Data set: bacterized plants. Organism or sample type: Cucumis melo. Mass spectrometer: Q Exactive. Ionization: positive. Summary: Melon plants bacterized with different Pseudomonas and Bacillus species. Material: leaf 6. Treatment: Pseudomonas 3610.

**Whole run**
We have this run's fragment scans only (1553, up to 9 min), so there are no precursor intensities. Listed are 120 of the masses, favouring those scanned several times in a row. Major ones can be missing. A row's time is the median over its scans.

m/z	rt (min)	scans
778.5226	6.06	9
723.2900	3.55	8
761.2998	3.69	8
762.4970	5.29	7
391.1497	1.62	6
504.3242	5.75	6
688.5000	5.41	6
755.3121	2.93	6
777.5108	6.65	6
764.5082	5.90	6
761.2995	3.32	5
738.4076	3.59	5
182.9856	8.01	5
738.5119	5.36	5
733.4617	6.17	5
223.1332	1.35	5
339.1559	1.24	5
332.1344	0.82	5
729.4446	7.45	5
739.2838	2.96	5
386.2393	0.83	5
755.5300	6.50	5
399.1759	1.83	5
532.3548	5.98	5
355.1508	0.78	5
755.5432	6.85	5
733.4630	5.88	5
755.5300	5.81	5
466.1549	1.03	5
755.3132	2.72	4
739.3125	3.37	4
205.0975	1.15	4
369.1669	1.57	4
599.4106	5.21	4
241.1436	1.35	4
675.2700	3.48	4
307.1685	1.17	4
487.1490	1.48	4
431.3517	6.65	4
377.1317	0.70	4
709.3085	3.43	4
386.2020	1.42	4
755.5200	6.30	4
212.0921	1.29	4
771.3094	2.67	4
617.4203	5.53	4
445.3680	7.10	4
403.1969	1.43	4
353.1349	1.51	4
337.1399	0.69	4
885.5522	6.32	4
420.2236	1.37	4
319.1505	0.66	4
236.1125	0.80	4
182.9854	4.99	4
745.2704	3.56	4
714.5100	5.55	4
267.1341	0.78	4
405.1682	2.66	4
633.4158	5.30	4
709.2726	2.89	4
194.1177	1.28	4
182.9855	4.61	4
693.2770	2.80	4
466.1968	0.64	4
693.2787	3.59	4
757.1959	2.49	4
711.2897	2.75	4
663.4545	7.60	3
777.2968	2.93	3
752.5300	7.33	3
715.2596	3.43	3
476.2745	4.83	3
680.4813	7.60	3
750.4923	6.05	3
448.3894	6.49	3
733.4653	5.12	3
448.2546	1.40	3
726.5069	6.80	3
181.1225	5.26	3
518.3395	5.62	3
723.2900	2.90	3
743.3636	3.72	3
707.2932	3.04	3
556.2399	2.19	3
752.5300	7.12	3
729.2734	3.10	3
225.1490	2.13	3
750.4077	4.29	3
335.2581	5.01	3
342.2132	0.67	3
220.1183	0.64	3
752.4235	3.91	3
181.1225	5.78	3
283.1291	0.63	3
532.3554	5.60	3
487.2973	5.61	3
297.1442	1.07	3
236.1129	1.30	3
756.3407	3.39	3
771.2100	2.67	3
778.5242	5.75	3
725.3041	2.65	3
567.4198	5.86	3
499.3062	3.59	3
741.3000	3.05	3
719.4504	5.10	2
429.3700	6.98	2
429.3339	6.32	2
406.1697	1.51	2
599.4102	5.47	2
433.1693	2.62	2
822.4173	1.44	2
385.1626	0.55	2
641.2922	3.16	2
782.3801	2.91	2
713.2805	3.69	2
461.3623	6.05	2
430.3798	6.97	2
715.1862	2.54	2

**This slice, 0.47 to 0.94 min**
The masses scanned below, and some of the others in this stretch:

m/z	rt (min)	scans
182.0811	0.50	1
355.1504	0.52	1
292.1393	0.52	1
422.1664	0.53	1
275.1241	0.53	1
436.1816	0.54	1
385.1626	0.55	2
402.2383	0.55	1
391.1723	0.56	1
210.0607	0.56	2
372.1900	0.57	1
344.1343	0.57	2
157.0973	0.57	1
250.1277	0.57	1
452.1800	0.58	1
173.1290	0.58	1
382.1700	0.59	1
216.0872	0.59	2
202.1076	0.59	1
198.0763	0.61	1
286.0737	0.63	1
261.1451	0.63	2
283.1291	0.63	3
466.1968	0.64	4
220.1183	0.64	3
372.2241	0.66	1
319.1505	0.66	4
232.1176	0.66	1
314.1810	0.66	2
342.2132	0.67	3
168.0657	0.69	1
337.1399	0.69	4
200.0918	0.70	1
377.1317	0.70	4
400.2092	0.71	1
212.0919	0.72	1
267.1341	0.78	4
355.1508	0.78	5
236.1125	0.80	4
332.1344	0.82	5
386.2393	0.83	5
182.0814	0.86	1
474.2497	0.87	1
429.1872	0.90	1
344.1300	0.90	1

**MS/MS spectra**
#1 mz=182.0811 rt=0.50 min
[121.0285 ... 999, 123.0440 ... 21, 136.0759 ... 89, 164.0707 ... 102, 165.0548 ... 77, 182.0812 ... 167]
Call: Ion formula C9H12NO3+; adduct and structure open.
Peak assignments:
121.0285 C7H5O2+ (loss of C2H7NO)
136.0759 C8H10NO+ (loss of CH2O2)
164.0707 C9H10NO2+ (loss of H2O)
165.0548 C9H9O3+ (loss of NH3)
182.0812 precursor

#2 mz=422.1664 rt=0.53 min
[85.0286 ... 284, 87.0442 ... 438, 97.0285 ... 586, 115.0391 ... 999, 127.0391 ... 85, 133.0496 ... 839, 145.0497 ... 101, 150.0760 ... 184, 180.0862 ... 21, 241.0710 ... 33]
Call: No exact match. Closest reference: Phenyl 6-O-[(2R,3R,4R)-3,4-dihydroxy-4-(hydroxymethyl)tetrahydro-2-furanyl]-beta-D-glucopyranoside, OCC1(O)COC(OCC2OC(Oc3ccccc3)C(O)C(O)C2O)C1O ([M+NH4]+ 406.1708), shifted by +15.9949 (+O). 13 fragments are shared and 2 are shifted. So [M+NH4]+ of C17H24O11. Most simply an extra oxygen (hydroxylated or oxidized form), position undetermined. The scaffold is a hypothesis.
Peak assignments:
85.0286 C4H5O2+
87.0442 C4H7O2+
97.0285 C5H5O2+
115.0391 C5H7O3+
127.0391 C6H7O3+
133.0496 C5H9O4+
145.0497 C6H9O4+
150.0760 C5H12NO4+
241.0710 C11H13O6+ (loss of C6H15NO5)

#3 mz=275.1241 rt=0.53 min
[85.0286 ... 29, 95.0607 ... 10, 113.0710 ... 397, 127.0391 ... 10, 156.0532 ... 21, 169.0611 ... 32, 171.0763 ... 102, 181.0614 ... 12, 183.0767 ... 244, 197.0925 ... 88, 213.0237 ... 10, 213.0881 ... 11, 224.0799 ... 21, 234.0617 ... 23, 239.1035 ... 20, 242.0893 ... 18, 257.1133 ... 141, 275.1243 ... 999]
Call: Likely formula C11H18N2O6 ([M+H]+, ion C11H19N2O6+).
Peak assignments:
85.0286 C4H5O2+ (loss of C7H14N2O4)
113.0710 C5H9N2O+ (loss of C6H10O5)
169.0611 C7H9N2O3+ (loss of C4H10O3)
171.0763 C7H11N2O3+ (loss of C4H8O3)
183.0767 C8H11N2O3+ (loss of C3H8O3)
197.0925 C9H13N2O3+ (loss of C2H6O3)
239.1035 C11H15N2O4+ (loss of 2 H2O)
257.1133 C11H17N2O5+ (loss of H2O)
275.1243 precursor
Ranked candidates for C11H18N2O6 [M+H]+:
OCC1OC(OCCc2cnc[nH]2)C(O)C(O)C1O (in silico) 0.20
something else 0.80

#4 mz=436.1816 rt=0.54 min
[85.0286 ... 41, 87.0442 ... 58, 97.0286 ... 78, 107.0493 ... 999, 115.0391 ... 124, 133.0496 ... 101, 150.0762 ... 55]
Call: Likely formula C18H26O11 ([M+NH4]+, ion C18H30NO11+).
Peak assignments:
85.0286 C4H5O2+
87.0442 C4H7O2+
97.0286 C5H5O2+
107.0493 C7H7O+
115.0391 C5H7O3+
133.0496 C5H9O4+
150.0762 C5H12NO4+
Ranked candidates for C18H26O11 [M+NH4]+:
OCc1ccccc1OC1OC(COC2OCC(O)(CO)C2O)C(O)C(O)C1O 0.07
OCc1ccc(OC2OC(COC3OCC(O)(CO)C3O)C(O)C(O)C2O)cc1 0.07
OCC1(O)COC(OCC2OC(OCc3ccc(O)cc3)C(O)C(O)C2O)C1O 0.06
OCC1OC(OCc2ccc(O)cc2)C(O)C(O)C1(O)C1OCC(O)(CO)C1O 0.04
something else 0.76

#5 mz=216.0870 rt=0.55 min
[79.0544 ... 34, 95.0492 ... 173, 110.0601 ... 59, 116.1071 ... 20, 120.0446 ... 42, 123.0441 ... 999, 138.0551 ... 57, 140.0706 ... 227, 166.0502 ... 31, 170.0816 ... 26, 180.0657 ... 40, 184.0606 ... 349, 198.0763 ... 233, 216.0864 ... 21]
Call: Ion formula C9H14NO5+; adduct and structure open.
Peak assignments:
95.0492 C6H7O+ (loss of C3H7NO4)
110.0601 C6H8NO+ (loss of C3H6O4)
120.0446 C7H6NO+
123.0441 C7H7O2+ (loss of C2H7NO3)
138.0551 C7H8NO2+ (loss of C2H6O3)
140.0706 C7H10NO2+ (loss of C2H4O3)
184.0606 C8H10NO4+ (loss of CH4O)
198.0763 C9H12NO4+ (loss of H2O)
216.0864 precursor

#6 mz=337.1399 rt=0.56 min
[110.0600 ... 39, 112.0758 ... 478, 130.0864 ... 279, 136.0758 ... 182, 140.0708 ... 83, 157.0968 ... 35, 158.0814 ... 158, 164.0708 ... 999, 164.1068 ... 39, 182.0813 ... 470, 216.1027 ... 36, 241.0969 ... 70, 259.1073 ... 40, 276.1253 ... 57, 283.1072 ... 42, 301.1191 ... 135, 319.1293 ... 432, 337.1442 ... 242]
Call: Ion formula C16H21N2O6+; adduct and structure open.
Peak assignments:
112.0758 C6H10NO+
130.0864 C6H12NO2+
136.0758 C8H10NO+
140.0708 C7H10NO2+ (loss of C9H11NO4)
158.0814 C7H12NO3+ (loss of C9H9NO3)
164.0708 C9H10NO2+ (loss of C7H11NO4)
182.0813 C9H12NO3+ (loss of C7H9NO3)
241.0969 C14H13N2O2+
259.1073 C14H15N2O3+ (loss of C2H6O3)
283.1072 C16H15N2O3+ (loss of 3 H2O)
301.1191 C16H17N2O4+ (loss of 2 H2O)
319.1293 C16H19N2O5+ (loss of H2O)

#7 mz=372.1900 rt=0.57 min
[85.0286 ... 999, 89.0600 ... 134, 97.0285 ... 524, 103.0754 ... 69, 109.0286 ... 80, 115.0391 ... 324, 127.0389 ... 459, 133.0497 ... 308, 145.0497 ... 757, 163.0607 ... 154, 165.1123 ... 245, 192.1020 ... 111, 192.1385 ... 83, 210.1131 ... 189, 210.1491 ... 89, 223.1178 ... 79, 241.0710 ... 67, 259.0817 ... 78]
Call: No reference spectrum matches. No formula scored well. By mass alone: 133.0497 C5H9O4+, 127.0389 C6H7O3+, 115.0391 C5H7O3+, 109.0286 C6H5O2+, 103.0754 C5H11O2+, 97.0285 C5H5O2+, 89.0600 C4H9O2+, 85.0286 C4H5O2+.

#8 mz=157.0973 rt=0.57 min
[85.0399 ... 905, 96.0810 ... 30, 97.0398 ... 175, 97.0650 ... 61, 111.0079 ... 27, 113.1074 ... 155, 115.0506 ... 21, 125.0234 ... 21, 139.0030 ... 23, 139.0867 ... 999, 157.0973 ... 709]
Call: Ion formula C7H13N2O2+; adduct and structure open.
Peak assignments:
85.0399 C3H5N2O+ (loss of C4H8O)
97.0398 C4H5N2O+ (loss of C3H8O)
97.0650 C6H9O+ (loss of CH4N2O)
113.1074 C6H13N2+ (loss of CO2)
139.0867 C7H11N2O+ (loss of H2O)
157.0973 precursor

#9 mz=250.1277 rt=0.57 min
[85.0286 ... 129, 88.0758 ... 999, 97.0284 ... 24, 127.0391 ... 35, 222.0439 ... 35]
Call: Likely formula C10H19NO6 ([M+H]+, ion C10H20NO6+).
Peak assignments:
85.0286 C4H5O2+ (loss of C6H15NO4)
88.0758 C4H10NO+ (loss of C6H10O5)
Ranked candidates for C10H19NO6 [M+H]+:
2-(hydroxymethyl)-6-morpholin-4-yloxane-3,4,5-triol, OCC1OC(N2CCOCC2)C(O)C(O)C1O 0.09
N-[3,4,5-trihydroxy-6-(hydroxymethyl)oxan-2-yl]butanamide, CCCC(=O)NC1OC(CO)C(O)C(O)C1O 0.03
something else 0.88

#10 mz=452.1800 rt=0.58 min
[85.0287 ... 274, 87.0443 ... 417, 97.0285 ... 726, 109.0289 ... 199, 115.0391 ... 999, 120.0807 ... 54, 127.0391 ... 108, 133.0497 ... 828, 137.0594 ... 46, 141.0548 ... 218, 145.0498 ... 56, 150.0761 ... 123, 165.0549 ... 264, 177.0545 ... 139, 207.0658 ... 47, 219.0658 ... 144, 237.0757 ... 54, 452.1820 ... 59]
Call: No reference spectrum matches. Candidate ion formulas, none certain: C22H27N3NaO6+ 0.14. By mass alone: 145.0498 C6H9O4+, 141.0548 C7H9O3+, 133.0497 C5H9O4+, 127.0391 C6H7O3+, 120.0807 C8H10N+, 115.0391 C5H7O3+, 109.0289 C6H5O2+, 97.0285 C5H5O2+, 87.0443 C4H7O2+, 85.0287 C4H5O2+.

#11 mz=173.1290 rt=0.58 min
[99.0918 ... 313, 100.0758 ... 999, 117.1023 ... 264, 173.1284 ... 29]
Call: Tentatively N-[2-(propanoylamino)ethyl]propanamide, CCC(=O)NCCNC(=O)CC (C8H16N2O2, [M+H]+).
Peak assignments:
99.0918 C5H11N2+ (loss of C3H6O2)
100.0758 C5H10NO+ (loss of C3H7NO)
117.1023 C5H13N2O+ (loss of C3H4O)
173.1284 precursor
Ranked candidates for C8H16N2O2 [M+H]+:
N-[2-(propanoylamino)ethyl]propanamide, CCC(=O)NCCNC(=O)CC 0.53
something else 0.47

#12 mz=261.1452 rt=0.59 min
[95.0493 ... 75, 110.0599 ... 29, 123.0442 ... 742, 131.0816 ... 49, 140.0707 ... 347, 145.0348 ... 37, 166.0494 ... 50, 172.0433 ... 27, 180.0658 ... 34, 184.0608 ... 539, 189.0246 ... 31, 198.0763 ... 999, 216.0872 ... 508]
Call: Ion formula C11H21N2O5+; adduct and structure open.
Peak assignments:
95.0493 C6H7O+ (loss of C5H14N2O4)
123.0442 C7H7O2+
131.0816 C5H11N2O2+ (loss of C6H10O3)
140.0707 C7H10NO2+ (loss of C4H11NO3)
166.0494 C8H8NO3+
184.0608 C8H10NO4+
198.0763 C9H12NO4+
216.0872 C9H14NO5+ (loss of C2H7N)

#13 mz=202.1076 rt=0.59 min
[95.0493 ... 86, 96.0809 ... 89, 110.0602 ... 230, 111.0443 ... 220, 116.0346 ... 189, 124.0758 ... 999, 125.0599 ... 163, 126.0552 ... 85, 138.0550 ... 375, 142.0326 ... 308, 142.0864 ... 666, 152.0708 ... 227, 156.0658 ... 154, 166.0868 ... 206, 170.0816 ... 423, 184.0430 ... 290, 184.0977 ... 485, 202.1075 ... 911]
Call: Ion formula C9H16NO4+; adduct and structure open.
Peak assignments:
95.0493 C6H7O+ (loss of C3H9NO3)
96.0809 C6H10N+ (loss of C3H6O4)
110.0602 C6H8NO+ (loss of C3H8O3)
111.0443 C6H7O2+ (loss of C3H9NO2)
116.0346 C4H6NO3+ (loss of C5H10O)
124.0758 C7H10NO+ (loss of C2H6O3)
125.0599 C7H9O2+ (loss of C2H7NO2)
126.0552 C6H8NO2+ (loss of C3H8O2)
138.0550 C7H8NO2+
142.0864 C7H12NO2+ (loss of C2H4O2)
152.0708 C8H10NO2+
156.0658 C7H10NO3+ (loss of C2H6O)
166.0868 C9H12NO2+ (loss of 2 H2O)
170.0816 C8H12NO3+ (loss of CH4O)
184.0977 C9H14NO3+ (loss of H2O)
202.1075 precursor

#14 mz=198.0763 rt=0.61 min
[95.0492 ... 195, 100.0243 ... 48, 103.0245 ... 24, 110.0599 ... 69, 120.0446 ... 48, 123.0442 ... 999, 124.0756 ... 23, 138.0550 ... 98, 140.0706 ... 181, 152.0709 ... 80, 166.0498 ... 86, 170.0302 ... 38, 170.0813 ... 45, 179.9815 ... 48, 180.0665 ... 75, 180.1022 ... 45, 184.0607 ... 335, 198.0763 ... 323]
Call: Ion formula C9H12NO4+; adduct and structure open.
Peak assignments:
95.0492 C6H7O+ (loss of C3H5NO3)
110.0599 C6H8NO+ (loss of C3H4O3)
120.0446 C7H6NO+ (loss of C2H6O3)
123.0442 C7H7O2+ (loss of C2H5NO2)
138.0550 C7H8NO2+ (loss of C2H4O2)
140.0706 C7H10NO2+ (loss of C2H2O2)
152.0709 C8H10NO2+ (loss of CH2O2)
166.0498 C8H8NO3+ (loss of CH4O)
170.0813 C8H12NO3+ (loss of CO)
180.0665 C9H10NO3+ (loss of H2O)
184.0607 C8H10NO4+ (loss of CH2)
198.0763 precursor

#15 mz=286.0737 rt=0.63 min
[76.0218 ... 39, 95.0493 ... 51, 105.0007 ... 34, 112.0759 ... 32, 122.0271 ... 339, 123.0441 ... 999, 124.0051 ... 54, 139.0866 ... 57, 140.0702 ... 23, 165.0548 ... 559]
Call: Likely formula C12H15NO5S ([M+H]+, ion C12H16NO5S+).
Peak assignments:
95.0493 C6H7O+ (loss of C6H9NO4S)
122.0271 C3H8NO2S+ (loss of C9H8O3)
123.0441 C7H7O2+ (loss of C5H9NO3S)
165.0548 C9H9O3+ (loss of C3H7NO2S)
Ranked candidates for C12H15NO5S [M+H]+:
O=C(O)C(CS)NC(Cc1ccc(O)cc1)C(=O)O 0.13
NC(CSC(CC(=O)O)c1ccc(O)cc1)C(=O)O (in silico) 0.13
something else 0.74

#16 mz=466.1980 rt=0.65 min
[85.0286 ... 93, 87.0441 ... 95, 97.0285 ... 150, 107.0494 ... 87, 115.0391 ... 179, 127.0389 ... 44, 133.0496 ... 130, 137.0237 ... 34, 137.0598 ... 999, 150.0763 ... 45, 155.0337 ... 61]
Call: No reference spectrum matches. No formula scored well. By mass alone: 115.0391 C5H7O3+, 107.0494 C7H7O+, 97.0285 C5H5O2+, 87.0441 C4H7O2+, 85.0286 C4H5O2+.

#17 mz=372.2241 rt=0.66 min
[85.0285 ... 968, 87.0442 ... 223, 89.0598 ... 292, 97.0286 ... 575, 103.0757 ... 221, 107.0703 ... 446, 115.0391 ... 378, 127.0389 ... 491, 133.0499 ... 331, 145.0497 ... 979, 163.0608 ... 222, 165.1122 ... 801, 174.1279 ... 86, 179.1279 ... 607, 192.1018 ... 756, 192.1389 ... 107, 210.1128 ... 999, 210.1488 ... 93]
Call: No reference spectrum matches. No formula scored well. By mass alone: 174.1279 C12H16N+, 145.0497 C6H9O4+, 133.0499 C5H9O4+, 127.0389 C6H7O3+, 115.0391 C5H7O3+, 107.0703 C4H11O3+, 103.0757 C5H11O2+, 97.0286 C5H5O2+, 89.0598 C4H9O2+, 87.0442 C4H7O2+, 85.0285 C4H5O2+. Commonly read as 89.0598 (polyethylene glycol unit), though other structures fit.

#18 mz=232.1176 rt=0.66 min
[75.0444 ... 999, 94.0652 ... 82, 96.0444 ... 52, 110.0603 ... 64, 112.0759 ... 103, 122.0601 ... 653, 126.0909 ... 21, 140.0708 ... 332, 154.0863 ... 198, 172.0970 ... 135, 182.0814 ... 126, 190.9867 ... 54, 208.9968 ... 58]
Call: Ion formula C10H18NO5+; adduct and structure open.
Peak assignments:
75.0444 C3H7O2+ (loss of C7H11NO3)
94.0652 C6H8N+ (loss of C4H10O5)
96.0444 C5H6NO+ (loss of C5H12O4)
110.0603 C6H8NO+ (loss of C4H10O4)
112.0759 C6H10NO+ (loss of C4H8O4)
122.0601 C7H8NO+
140.0708 C7H10NO2+ (loss of C3H8O3)
154.0863 C8H12NO2+ (loss of C2H6O3)
172.0970 C8H14NO3+ (loss of C2H4O2)
182.0814 C9H12NO3+

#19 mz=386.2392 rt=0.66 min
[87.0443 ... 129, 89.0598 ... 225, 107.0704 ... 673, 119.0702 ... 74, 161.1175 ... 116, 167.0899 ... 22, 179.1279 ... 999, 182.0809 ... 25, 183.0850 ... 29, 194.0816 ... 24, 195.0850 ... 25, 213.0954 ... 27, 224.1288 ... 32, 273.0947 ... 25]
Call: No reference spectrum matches. Candidate ion formulas, none certain: C16H36NO9+ 0.44. By mass alone: 161.1175 C8H17O3+, 119.0702 C5H11O3+, 107.0704 C4H11O3+, 89.0598 C4H9O2+, 87.0443 C4H7O2+. Commonly read as 89.0598 (polyethylene glycol unit), though other structures fit.

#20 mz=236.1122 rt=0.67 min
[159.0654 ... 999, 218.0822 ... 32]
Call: Tentatively triacetin, CC(=O)OCC(COC(C)=O)OC(C)=O (C9H14O6, [M+NH4]+).
Peak assignments:
159.0654 C7H11O4+ (loss of C2H7NO2)
Ranked candidates for C9H14O6 [M+NH4]+:
triacetin, CC(=O)OCC(COC(C)=O)OC(C)=O 0.56
something else 0.44

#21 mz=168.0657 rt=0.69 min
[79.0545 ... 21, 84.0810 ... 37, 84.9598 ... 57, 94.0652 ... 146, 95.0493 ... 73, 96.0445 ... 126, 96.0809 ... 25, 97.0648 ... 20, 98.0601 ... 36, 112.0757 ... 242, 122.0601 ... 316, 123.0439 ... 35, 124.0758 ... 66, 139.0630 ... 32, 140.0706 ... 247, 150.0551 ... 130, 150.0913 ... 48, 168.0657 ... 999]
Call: Ion formula C8H10NO3+; adduct and structure open.
Peak assignments:
79.0545 C6H7+ (loss of C2H3NO3)
84.0810 C5H10N+ (loss of C3O3)
94.0652 C6H8N+ (loss of C2H2O3)
95.0493 C6H7O+ (loss of C2H3NO2)
96.0445 C5H6NO+ (loss of C3H4O2)
96.0809 C6H10N+ (loss of C2O3)
97.0648 C6H9O+ (loss of C2HNO2)
98.0601 C5H8NO+ (loss of C3H2O2)
112.0757 C6H10NO+ (loss of C2O2)
122.0601 C7H8NO+ (loss of CH2O2)
123.0439 C7H7O2+ (loss of CH3NO)
124.0758 C7H10NO+ (loss of CO2)
139.0630 C7H9NO2+•
140.0706 C7H10NO2+ (loss of CO)
150.0551 C8H8NO2+ (loss of H2O)
168.0657 precursor

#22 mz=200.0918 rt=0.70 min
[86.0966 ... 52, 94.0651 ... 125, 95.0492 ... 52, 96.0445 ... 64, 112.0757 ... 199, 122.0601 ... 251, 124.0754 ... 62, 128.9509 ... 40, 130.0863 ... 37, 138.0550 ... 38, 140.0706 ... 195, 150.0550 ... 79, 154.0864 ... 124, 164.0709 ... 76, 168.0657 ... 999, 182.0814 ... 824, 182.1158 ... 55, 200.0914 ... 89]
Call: Ion formula C9H14NO4+; adduct and structure open.
Peak assignments:
86.0966 C5H12N+ (loss of C4H2O4)
94.0651 C6H8N+ (loss of C3H6O4)
95.0492 C6H7O+ (loss of C3H7NO3)
96.0445 C5H6NO+ (loss of C4H8O3)
112.0757 C6H10NO+ (loss of C3H4O3)
122.0601 C7H8NO+ (loss of C2H6O3)
124.0754 C7H10NO+ (loss of C2H4O3)
140.0706 C7H10NO2+ (loss of C2H4O2)
150.0550 C8H8NO2+
154.0864 C8H12NO2+ (loss of CH2O2)
164.0709 C9H10NO2+ (loss of 2 H2O)
168.0657 C8H10NO3+ (loss of CH4O)
182.0814 C9H12NO3+ (loss of H2O)
200.0914 precursor

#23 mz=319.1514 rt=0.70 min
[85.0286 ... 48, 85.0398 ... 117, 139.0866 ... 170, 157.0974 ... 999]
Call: Tentative composition C13H23N2O7+.
Peak assignments:
85.0286 C4H5O2+
85.0398 C3H5N2O+
139.0866 C7H11N2O+ (loss of C6H12O6)
157.0974 C7H13N2O2+ (loss of C6H10O5)

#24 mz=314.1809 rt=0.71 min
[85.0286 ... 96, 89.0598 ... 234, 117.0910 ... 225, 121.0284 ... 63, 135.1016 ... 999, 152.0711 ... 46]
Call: Tentative composition C12H28NO8+.
Peak assignments:
85.0286 C4H5O2+
89.0598 C4H9O2+
117.0910 C6H13O2+ (loss of C6H15NO6)
121.0284 C7H5O2+
135.1016 C6H15O3+ (loss of C6H13NO5)
152.0711 C8H10NO2+

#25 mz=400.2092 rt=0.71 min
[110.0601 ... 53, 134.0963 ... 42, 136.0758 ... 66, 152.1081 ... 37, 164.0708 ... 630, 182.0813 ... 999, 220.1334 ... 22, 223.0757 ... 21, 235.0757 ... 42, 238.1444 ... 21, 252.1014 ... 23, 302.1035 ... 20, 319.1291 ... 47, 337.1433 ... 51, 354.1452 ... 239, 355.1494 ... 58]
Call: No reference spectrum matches. No formula scored well. By mass alone: 136.0758 C8H10NO+, 110.0601 C6H8NO+.

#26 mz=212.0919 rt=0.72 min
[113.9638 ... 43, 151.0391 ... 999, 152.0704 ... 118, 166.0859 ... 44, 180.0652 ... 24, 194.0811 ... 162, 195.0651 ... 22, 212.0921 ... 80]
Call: Likely formula C10H13NO4 ([M+H]+, ion C10H14NO4+).
Peak assignments:
151.0391 C8H7O3+ (loss of C2H7NO)
152.0704 C8H10NO2+ (loss of C2H4O2)
166.0859 C9H12NO2+ (loss of CH2O2)
194.0811 C10H12NO3+ (loss of H2O)
212.0921 precursor
Ranked candidates for C10H13NO4 [M+H]+:
2-aminoethyl 4-hydroxy-3-methoxybenzoate, COc1cc(C(=O)OCCN)ccc1O 0.20
COc1ccc(O)c(C(=O)OCCN)c1 (in silico) 0.11
something else 0.69

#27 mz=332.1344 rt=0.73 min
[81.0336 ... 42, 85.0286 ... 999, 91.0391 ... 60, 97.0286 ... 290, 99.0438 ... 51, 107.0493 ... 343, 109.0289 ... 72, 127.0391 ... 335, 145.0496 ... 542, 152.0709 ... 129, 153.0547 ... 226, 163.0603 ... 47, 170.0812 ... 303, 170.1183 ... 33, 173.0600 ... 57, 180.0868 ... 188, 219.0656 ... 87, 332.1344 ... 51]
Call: Ion formula C14H22NO8+; adduct and structure open.
Peak assignments:
81.0336 C5H5O+
85.0286 C4H5O2+
91.0391 C3H7O3+
97.0286 C5H5O2+
99.0438 C5H7O2+
107.0493 C7H7O+
109.0289 C6H5O2+
127.0391 C6H7O3+
145.0496 C6H9O4+ (loss of C8H13NO4)
152.0709 C8H10NO2+ (loss of C6H12O6)
153.0547 C8H9O3+ (loss of C6H13NO5)
163.0603 C6H11O5+ (loss of C8H11NO3)
170.0812 C8H12NO3+ (loss of C6H10O5)
173.0600 C11H9O2+
180.0868 C6H14NO5+ (loss of C8H8O3)
219.0656 C12H11O4+
332.1344 precursor

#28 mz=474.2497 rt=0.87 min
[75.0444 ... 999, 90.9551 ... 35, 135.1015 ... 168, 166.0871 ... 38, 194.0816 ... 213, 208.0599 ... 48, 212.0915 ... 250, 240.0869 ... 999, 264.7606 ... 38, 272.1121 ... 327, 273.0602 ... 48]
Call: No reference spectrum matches. Candidate ion formulas, none certain: C26H36NO7+ 0.85. Under C26H36NO7+: peaks explained: 272.1121 C12H18NO6+, 240.0869 C11H14NO5+, 212.0915 C10H14NO4+, 208.0599 C10H10NO4+, 194.0816 C10H12NO3+, 135.1015 C6H15O3+, 75.0444 C3H7O2+.

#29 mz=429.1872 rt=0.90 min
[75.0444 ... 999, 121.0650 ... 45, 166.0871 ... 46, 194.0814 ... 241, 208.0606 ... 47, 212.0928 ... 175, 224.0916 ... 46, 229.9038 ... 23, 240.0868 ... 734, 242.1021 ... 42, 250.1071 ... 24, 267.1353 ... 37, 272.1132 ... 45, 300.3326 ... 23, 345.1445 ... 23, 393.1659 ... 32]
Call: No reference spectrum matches. Candidate ion formulas, none certain: C19H29N2O9+ 0.73. Under C19H29N2O9+: fragment formulas: 272.1132 C12H18NO6+, 242.1021 C11H16NO5+, 240.0868 C11H14NO5+, 224.0916 C11H14NO4+, 212.0928 C10H14NO4+, 208.0606 C10H10NO4+, 194.0814 C10H12NO3+, 166.0871 C9H12NO2+, 121.0650 C8H9O+, 75.0444 C3H7O2+.

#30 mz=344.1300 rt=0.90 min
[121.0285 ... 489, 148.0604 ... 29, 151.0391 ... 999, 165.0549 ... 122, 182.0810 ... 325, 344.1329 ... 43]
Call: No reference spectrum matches. Candidate ion formulas, none certain: C19H19FNO4+ 0.88; C22H18NO3+ 0.11. Under C19H19FNO4+: assigned ions: 182.0810 C9H12NO3+, 165.0549 C9H9O3+, 151.0391 C8H7O3+, 121.0285 C7H5O2+.

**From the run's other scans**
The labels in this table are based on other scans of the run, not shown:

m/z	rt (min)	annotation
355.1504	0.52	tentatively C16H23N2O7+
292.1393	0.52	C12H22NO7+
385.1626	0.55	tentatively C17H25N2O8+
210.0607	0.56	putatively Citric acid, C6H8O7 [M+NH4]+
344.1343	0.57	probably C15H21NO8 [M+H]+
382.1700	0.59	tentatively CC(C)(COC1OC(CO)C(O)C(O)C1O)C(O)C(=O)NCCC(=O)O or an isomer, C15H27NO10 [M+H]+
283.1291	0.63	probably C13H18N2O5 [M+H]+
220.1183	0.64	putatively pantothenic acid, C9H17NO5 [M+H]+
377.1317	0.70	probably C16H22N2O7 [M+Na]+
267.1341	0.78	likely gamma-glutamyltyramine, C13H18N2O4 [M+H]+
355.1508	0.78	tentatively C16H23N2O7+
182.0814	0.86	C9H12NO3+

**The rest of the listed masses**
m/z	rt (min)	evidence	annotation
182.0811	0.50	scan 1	C9H12NO3+
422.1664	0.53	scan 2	probably C17H24O11 [M+NH4]+
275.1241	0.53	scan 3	probably C11H18N2O6 [M+H]+
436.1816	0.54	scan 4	probably C18H26O11 [M+NH4]+
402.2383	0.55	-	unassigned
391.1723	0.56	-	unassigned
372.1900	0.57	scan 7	unassigned
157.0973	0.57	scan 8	C7H13N2O2+
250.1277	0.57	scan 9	probably C10H19NO6 [M+H]+
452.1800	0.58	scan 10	unassigned
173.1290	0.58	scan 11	tentatively N-[2-(propanoylamino)ethyl]propanamide, C8H16N2O2 [M+H]+, usually a lab contaminant
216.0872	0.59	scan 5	C9H14NO5+
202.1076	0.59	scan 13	C9H16NO4+
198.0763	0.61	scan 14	C9H12NO4+
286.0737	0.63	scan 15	probably C12H15NO5S [M+H]+
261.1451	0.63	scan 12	C11H21N2O5+
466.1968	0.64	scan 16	unassigned
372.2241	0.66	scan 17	unassigned
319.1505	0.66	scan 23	tentatively C13H23N2O7+
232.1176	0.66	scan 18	C10H18NO5+
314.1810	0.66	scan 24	tentatively C12H28NO8+
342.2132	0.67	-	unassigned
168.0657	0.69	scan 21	C8H10NO3+
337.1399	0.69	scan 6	C16H21N2O6+
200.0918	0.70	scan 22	C9H14NO4+
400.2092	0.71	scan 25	unassigned
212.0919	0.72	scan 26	probably C10H13NO4 [M+H]+
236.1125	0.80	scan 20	tentatively triacetin, C9H14O6 [M+NH4]+
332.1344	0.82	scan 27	C14H22NO8+
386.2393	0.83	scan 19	unassigned
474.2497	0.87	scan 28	unassigned
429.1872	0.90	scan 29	unassigned
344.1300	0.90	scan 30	unassigned